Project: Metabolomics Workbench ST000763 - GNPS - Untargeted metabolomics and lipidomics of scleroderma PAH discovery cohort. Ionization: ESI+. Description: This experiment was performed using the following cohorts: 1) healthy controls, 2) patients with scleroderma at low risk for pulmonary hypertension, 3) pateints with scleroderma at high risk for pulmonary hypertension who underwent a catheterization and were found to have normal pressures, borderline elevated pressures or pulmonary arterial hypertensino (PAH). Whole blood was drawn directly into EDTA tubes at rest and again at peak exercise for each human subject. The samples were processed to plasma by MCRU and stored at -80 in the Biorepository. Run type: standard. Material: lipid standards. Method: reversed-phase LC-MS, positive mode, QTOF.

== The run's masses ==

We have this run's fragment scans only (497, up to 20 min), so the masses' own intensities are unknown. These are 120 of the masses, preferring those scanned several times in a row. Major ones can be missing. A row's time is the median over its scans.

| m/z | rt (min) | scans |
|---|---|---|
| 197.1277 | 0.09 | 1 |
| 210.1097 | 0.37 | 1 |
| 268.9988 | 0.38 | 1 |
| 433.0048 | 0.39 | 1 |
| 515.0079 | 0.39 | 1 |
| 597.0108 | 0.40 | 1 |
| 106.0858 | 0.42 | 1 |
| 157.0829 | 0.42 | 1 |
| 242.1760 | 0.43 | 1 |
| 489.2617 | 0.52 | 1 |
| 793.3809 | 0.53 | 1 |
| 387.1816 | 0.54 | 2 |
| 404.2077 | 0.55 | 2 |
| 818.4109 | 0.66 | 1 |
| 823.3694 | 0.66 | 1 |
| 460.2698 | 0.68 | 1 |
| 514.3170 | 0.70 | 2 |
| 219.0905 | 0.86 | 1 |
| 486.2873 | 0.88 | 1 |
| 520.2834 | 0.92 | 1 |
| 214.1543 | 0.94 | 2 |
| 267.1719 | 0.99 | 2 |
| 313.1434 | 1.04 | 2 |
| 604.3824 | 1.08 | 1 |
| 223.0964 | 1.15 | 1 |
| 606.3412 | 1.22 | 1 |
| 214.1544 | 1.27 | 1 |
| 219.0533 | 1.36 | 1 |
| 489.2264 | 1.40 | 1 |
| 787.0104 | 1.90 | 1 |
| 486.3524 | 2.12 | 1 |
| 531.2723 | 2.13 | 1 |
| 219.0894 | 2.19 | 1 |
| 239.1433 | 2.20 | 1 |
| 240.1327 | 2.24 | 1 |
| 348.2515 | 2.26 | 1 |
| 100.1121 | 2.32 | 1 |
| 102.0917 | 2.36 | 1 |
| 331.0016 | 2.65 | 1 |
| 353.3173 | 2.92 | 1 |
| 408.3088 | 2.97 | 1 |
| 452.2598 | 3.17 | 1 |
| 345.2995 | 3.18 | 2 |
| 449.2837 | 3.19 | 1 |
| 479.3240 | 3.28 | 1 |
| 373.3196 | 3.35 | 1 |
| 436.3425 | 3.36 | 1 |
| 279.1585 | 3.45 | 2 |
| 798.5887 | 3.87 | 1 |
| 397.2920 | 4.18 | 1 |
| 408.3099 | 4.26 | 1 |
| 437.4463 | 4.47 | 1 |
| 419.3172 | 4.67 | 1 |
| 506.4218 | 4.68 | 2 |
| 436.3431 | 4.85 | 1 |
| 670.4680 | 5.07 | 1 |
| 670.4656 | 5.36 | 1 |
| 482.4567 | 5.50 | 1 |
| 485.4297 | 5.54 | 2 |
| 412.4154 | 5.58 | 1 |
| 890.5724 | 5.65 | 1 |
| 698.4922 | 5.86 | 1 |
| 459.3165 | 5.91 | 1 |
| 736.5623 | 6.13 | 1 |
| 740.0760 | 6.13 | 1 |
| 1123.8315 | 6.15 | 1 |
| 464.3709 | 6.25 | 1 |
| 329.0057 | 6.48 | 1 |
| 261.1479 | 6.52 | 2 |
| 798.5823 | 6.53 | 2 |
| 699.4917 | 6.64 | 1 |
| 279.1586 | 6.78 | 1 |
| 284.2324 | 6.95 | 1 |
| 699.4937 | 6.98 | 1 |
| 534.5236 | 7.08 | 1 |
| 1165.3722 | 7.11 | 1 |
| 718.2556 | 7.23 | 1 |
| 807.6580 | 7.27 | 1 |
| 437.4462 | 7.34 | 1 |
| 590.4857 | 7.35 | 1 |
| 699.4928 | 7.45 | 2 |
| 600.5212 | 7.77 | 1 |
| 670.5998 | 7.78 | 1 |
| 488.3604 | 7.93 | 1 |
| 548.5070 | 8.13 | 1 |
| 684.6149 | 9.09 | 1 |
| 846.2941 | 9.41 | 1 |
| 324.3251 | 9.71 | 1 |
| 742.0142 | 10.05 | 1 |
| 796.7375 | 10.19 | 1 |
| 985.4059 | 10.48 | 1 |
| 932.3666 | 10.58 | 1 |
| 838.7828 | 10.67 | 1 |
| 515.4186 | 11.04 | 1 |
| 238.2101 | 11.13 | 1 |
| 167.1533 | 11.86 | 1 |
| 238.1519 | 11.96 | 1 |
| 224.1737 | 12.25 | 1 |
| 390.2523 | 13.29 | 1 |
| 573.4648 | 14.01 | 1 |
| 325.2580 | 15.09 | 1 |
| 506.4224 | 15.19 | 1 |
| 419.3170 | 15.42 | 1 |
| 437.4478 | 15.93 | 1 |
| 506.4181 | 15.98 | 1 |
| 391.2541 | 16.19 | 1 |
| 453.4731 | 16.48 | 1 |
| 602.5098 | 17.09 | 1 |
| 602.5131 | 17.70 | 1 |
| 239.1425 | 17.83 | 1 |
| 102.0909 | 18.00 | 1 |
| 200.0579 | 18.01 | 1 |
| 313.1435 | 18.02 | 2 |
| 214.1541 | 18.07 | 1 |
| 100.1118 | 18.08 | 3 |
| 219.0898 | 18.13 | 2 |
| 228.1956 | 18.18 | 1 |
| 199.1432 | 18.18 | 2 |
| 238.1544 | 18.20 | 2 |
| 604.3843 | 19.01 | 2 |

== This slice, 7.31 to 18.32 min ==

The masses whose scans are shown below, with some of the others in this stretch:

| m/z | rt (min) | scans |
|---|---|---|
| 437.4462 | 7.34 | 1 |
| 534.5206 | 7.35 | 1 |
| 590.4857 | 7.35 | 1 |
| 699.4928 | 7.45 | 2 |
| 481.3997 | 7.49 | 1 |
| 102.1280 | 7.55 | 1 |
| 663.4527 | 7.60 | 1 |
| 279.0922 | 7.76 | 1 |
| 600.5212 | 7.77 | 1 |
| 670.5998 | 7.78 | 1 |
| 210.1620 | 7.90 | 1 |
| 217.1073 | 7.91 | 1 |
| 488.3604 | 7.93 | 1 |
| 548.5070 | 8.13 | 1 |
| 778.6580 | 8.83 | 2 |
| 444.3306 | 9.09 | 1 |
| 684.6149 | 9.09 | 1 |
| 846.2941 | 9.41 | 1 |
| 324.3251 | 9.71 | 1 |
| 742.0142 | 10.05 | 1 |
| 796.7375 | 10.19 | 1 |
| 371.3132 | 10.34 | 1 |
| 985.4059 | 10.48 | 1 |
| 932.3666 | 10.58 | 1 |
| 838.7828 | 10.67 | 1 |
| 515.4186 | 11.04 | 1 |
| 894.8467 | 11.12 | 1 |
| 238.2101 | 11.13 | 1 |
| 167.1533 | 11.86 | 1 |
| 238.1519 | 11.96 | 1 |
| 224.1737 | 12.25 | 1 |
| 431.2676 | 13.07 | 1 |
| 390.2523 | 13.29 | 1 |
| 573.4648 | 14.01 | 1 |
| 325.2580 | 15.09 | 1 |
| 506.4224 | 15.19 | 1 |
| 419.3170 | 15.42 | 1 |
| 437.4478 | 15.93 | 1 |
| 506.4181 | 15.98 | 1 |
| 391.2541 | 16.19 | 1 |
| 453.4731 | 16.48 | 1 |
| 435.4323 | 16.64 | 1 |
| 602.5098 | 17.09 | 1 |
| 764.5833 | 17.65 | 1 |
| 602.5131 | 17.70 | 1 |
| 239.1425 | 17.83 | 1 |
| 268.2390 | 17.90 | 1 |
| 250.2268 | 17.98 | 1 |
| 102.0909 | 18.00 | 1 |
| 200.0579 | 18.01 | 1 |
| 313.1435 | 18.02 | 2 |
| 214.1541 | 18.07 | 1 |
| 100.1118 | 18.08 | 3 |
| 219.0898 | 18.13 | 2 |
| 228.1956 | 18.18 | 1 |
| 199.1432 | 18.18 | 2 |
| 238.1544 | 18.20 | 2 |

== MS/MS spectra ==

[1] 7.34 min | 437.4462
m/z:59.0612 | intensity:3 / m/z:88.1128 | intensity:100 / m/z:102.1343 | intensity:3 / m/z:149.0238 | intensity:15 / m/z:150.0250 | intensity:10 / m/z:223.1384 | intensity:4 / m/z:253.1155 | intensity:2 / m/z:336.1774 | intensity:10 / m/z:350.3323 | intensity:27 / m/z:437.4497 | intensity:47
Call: By mass alone: 88.1128 C5H14N+. Tentative formulas, best first: C28H57N2O+ 0.41. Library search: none.

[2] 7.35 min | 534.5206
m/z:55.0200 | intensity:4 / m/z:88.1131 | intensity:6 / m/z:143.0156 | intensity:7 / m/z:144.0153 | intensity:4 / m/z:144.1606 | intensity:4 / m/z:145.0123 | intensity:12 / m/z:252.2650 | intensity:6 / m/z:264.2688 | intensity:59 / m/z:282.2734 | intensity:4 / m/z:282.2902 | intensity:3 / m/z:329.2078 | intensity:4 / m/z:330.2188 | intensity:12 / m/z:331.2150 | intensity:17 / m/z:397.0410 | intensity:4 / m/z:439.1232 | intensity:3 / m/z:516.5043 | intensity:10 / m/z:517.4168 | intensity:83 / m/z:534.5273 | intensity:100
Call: Ion formula probably C35H68NO2+. This scan alone may not settle the call.

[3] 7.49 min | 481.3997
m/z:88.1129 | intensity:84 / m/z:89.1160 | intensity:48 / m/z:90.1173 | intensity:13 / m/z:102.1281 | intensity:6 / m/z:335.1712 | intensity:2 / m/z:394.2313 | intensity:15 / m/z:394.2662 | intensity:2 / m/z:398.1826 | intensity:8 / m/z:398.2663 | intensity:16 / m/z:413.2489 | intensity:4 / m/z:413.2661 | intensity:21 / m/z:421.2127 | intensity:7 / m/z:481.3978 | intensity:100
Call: Ion formula probably C28H53N2O4+. Another ion of the same compound would help confirm this.

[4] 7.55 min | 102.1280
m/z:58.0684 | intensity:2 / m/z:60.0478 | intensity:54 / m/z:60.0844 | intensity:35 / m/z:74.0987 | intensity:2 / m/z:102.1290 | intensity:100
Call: Ion formula probably C6H16N+.

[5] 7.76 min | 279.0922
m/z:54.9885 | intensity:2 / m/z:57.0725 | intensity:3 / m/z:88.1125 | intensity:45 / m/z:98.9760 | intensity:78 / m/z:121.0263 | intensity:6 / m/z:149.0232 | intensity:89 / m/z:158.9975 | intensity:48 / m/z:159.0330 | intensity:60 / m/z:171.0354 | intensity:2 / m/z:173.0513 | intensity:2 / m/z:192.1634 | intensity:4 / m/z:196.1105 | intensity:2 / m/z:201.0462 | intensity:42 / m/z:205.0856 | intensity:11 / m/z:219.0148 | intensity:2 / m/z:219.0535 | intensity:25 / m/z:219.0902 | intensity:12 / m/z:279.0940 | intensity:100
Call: Composition C18H16OP+; not identified further. Much of the strong signal is not assigned to this ion.

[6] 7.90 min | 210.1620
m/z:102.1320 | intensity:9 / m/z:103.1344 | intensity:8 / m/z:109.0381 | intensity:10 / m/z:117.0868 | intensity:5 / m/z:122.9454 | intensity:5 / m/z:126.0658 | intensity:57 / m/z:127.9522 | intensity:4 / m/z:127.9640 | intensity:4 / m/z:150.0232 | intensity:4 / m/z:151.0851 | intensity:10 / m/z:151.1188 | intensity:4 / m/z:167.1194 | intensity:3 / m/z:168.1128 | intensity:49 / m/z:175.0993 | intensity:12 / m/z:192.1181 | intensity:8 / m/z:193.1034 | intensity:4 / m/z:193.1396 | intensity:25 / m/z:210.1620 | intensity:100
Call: No confident formula. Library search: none.

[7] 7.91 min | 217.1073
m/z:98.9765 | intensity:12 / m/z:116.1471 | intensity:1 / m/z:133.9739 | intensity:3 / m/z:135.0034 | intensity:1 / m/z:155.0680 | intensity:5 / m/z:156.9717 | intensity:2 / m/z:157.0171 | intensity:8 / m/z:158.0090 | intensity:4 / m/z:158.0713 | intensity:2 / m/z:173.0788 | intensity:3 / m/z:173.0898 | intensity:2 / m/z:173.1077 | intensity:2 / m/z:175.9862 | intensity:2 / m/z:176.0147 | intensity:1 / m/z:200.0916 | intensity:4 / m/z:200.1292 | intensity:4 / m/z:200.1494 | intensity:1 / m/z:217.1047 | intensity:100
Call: By mass alone: 173.1077 C11H13N2+, 158.0713 C9H8N3+. No confident formula. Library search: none.

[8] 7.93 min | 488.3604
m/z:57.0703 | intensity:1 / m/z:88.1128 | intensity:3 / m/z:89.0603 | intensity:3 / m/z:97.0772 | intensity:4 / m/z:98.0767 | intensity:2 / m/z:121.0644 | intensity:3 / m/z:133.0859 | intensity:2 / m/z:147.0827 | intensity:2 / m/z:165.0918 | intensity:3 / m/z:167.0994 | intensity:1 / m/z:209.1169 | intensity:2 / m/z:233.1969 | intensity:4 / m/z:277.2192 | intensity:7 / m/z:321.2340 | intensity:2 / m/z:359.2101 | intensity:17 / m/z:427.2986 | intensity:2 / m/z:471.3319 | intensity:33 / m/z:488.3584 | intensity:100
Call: By mass alone: 165.0918 C10H13O2+, 89.0603 C4H9O2+, 88.1128 C5H14N+. No confident formula. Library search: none.

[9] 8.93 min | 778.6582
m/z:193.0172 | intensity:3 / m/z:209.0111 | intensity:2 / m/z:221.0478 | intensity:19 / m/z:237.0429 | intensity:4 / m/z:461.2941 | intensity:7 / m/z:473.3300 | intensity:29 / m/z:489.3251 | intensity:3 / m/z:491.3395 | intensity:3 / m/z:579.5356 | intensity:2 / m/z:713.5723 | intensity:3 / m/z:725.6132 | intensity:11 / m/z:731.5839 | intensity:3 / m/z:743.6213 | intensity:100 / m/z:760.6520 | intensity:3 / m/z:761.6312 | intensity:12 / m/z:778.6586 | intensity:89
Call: Precursor loses NH3 to 761.6312, H2O + NH3 to 743.6213. No confident formula. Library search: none.

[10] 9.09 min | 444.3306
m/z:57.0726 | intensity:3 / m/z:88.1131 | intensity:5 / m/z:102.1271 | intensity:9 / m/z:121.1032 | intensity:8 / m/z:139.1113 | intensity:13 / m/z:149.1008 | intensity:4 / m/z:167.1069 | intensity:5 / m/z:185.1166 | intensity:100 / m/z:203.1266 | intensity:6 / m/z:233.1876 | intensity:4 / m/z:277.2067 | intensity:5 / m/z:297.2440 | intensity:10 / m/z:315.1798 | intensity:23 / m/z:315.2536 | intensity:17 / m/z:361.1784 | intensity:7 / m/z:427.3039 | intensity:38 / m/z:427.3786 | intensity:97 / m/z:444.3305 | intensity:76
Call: Precursor loses NH3 to 427.3039. By mass alone: 102.1271 C6H16N+. No confident formula. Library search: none.

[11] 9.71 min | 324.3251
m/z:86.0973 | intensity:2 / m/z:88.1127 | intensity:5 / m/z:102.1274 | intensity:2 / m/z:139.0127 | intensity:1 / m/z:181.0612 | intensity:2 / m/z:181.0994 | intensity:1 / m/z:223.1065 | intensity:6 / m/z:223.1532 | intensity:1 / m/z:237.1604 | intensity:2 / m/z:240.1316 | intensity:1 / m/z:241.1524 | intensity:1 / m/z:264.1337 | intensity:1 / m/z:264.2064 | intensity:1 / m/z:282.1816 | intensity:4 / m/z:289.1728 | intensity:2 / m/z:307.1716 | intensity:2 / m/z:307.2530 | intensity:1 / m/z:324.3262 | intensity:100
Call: By mass alone: 102.1274 C6H16N+, 88.1127 C5H14N+, 86.0973 C5H12N+. Commonly read as 86.0973 (leucine or isoleucine immonium), though other structures fit. No confident formula. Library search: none.

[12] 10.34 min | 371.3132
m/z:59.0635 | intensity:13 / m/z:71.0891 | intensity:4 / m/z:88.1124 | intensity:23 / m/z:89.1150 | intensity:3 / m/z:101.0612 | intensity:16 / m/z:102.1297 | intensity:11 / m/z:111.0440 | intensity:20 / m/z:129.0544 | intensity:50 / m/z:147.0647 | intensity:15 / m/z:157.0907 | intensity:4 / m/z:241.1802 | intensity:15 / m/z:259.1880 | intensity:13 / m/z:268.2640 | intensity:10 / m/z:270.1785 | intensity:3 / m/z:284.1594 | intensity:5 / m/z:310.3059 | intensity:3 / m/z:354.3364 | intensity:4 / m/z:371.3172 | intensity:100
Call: By mass alone: 88.1124 C5H14N+. No confident formula. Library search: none.

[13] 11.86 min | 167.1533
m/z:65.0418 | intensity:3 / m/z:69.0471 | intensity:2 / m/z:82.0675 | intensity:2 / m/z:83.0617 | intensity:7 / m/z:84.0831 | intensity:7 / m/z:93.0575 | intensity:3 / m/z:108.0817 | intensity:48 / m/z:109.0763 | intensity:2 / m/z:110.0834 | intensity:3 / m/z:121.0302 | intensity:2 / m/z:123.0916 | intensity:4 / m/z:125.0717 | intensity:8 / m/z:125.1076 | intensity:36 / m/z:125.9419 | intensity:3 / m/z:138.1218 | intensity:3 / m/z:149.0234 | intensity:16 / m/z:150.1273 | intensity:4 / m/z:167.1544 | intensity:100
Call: Precursor loses C3H6 to 125.1076. By mass alone: 150.1273 C10H16N+, 125.1076 C7H13N2+, 123.0916 C7H11N2+. No confident formula. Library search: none.

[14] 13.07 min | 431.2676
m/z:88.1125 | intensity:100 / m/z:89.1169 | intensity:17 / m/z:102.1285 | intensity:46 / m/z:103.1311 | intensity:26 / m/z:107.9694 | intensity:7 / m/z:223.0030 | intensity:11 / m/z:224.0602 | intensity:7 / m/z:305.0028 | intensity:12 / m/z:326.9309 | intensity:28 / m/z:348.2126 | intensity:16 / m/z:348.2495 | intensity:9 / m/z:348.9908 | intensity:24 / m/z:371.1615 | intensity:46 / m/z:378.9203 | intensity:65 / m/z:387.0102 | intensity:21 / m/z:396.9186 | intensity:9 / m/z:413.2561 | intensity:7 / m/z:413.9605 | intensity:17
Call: By mass alone: 102.1285 C6H16N+, 88.1125 C5H14N+. No confident formula. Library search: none.

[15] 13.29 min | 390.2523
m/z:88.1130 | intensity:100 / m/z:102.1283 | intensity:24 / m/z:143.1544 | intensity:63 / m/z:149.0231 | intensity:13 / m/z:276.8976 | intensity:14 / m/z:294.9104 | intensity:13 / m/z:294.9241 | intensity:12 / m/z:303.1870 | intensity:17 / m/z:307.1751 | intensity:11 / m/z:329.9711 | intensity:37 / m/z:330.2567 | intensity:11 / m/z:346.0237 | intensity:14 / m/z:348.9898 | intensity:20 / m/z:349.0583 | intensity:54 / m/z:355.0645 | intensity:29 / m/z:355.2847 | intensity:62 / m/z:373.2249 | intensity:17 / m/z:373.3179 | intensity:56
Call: By mass alone: 143.1544 C8H19N2+, 102.1283 C6H16N+, 88.1130 C5H14N+. No confident formula. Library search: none.

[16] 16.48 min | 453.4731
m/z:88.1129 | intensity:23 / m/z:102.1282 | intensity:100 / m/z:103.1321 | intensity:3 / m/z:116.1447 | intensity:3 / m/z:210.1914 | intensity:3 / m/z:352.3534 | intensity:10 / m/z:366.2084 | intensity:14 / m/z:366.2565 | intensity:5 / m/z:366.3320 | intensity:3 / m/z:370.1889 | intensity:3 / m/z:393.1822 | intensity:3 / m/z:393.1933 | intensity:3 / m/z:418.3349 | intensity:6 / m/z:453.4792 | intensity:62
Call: By mass alone: 102.1282 C6H16N+, 88.1129 C5H14N+. No confident formula. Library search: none.

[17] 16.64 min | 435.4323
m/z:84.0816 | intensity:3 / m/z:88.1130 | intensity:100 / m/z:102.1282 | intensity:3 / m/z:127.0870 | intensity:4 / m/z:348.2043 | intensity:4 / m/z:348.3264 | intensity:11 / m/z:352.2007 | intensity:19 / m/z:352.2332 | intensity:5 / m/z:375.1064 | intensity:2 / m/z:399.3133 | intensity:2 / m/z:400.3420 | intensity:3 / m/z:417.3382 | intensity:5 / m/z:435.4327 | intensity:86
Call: Ion formula probably C28H55N2O+.
Assigned peaks:
- 435.4327: precursor
- 348.3264: C23H42NO+
- 88.1130: C5H14N+

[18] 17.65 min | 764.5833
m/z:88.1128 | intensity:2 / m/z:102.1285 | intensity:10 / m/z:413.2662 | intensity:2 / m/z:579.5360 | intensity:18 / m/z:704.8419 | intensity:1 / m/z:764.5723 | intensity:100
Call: By mass alone: 102.1285 C6H16N+, 88.1128 C5H14N+. No confident formula. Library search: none.

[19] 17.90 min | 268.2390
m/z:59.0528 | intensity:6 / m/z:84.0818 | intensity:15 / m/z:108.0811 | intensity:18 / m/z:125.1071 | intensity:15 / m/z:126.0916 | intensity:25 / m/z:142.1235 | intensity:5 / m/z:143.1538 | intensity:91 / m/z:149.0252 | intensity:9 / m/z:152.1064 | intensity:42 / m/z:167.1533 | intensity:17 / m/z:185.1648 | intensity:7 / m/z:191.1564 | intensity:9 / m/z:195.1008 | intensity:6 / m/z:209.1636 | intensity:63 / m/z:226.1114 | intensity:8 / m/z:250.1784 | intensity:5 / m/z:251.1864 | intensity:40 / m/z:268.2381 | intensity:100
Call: By mass alone: 143.1538 C8H19N2+, 142.1235 C8H16NO+, 126.0916 C7H12NO+, 125.1071 C7H13N2+, 108.0811 C7H10N+. No confident formula. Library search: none.

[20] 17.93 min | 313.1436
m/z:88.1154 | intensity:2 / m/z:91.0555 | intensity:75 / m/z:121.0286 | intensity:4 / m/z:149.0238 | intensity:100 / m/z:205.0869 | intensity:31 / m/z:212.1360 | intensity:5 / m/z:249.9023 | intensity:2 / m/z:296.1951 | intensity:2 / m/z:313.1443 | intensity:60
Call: [M+H]+ of C19H20O4; probably Benzyl butyl phthalate, CCCCOC(=O)c1ccccc1C(=O)OCc1ccccc1 or a near isomer. Class: Benzene and substituted derivatives. This scan alone may not settle the call.
Assigned peaks:
- 313.1443: precursor
- 205.0869: C12H13O3+
- 149.0238: C8H5O3+

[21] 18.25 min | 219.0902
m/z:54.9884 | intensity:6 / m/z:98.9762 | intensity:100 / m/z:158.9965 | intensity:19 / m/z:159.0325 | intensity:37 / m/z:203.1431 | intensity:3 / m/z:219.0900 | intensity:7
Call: Likely metal adduct ion.

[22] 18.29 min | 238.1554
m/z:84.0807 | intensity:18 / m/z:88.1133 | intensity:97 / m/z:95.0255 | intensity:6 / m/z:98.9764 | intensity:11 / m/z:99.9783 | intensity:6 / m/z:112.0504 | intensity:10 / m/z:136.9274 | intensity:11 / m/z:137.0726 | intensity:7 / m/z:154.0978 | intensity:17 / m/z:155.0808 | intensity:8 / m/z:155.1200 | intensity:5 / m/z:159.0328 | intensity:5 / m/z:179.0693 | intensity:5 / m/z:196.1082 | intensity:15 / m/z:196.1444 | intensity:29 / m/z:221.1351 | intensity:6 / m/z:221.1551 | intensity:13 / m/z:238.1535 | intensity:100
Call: Precursor loses C2H2O to 196.1444, C3H6 to 196.1082. By mass alone: 112.0504 C4H6N3O+, 84.0807 C5H10N+. Commonly read as 84.0807 (lysine or pipecolate immonium), though other structures fit. No confident formula. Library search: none.

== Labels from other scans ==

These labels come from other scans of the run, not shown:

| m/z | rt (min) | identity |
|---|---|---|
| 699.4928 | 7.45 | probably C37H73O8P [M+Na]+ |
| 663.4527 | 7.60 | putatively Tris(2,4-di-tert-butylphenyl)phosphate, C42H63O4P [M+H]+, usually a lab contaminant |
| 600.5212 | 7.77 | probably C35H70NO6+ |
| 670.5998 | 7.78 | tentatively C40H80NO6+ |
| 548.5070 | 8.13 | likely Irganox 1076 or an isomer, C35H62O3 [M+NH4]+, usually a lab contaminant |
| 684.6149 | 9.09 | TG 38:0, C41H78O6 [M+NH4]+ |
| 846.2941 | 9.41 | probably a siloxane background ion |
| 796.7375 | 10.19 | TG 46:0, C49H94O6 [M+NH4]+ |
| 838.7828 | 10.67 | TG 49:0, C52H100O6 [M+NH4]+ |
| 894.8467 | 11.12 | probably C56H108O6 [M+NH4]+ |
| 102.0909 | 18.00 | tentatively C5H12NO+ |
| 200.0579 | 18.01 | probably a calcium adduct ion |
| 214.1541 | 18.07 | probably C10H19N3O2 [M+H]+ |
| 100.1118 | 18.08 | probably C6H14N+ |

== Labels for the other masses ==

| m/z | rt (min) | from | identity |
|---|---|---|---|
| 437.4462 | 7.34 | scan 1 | unlabelled |
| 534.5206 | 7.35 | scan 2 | tentatively C35H68NO2+ |
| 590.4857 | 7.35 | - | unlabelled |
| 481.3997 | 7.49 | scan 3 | tentatively C28H53N2O4+ |
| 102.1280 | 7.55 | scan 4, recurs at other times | tentatively C6H16N+ (perhaps background, or a peak's tail) |
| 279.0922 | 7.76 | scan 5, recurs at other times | probably C18H16OP+ (the spectrum may be mixed) (perhaps background, or a peak's tail) |
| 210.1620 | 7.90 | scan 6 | unlabelled |
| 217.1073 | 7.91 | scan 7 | unlabelled |
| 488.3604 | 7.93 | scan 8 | unlabelled |
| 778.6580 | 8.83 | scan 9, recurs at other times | unlabelled (perhaps background, or a peak's tail) |
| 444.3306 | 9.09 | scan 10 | unlabelled |
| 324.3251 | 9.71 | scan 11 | unlabelled |
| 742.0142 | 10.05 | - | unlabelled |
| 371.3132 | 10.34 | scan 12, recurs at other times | unlabelled (perhaps background, or a peak's tail) |
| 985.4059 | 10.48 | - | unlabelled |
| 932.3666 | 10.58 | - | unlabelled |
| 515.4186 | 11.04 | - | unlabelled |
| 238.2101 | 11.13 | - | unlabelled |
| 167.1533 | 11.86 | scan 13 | unlabelled |
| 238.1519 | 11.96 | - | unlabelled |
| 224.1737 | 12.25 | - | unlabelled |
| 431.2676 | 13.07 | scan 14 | unlabelled |
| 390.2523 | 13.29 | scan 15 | unlabelled |
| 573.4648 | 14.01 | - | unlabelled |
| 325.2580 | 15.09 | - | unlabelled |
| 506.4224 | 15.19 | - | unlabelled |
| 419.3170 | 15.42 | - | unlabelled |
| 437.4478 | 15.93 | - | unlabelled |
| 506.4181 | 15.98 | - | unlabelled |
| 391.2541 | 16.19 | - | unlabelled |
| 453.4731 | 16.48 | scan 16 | unlabelled |
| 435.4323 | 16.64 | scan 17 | tentatively C28H55N2O+ |
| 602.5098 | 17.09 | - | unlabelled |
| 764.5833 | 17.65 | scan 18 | unlabelled |
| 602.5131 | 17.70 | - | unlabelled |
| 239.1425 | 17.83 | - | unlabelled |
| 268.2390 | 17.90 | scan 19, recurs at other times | unlabelled (perhaps background, or a peak's tail) |
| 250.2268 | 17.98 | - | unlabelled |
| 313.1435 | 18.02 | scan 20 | likely Benzyl butyl phthalate or an isomer, C19H20O4 [M+H]+, usually a lab contaminant |
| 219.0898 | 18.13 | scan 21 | probably a metal adduct ion |
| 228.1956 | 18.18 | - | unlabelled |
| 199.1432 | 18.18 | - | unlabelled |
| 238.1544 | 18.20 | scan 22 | unlabelled |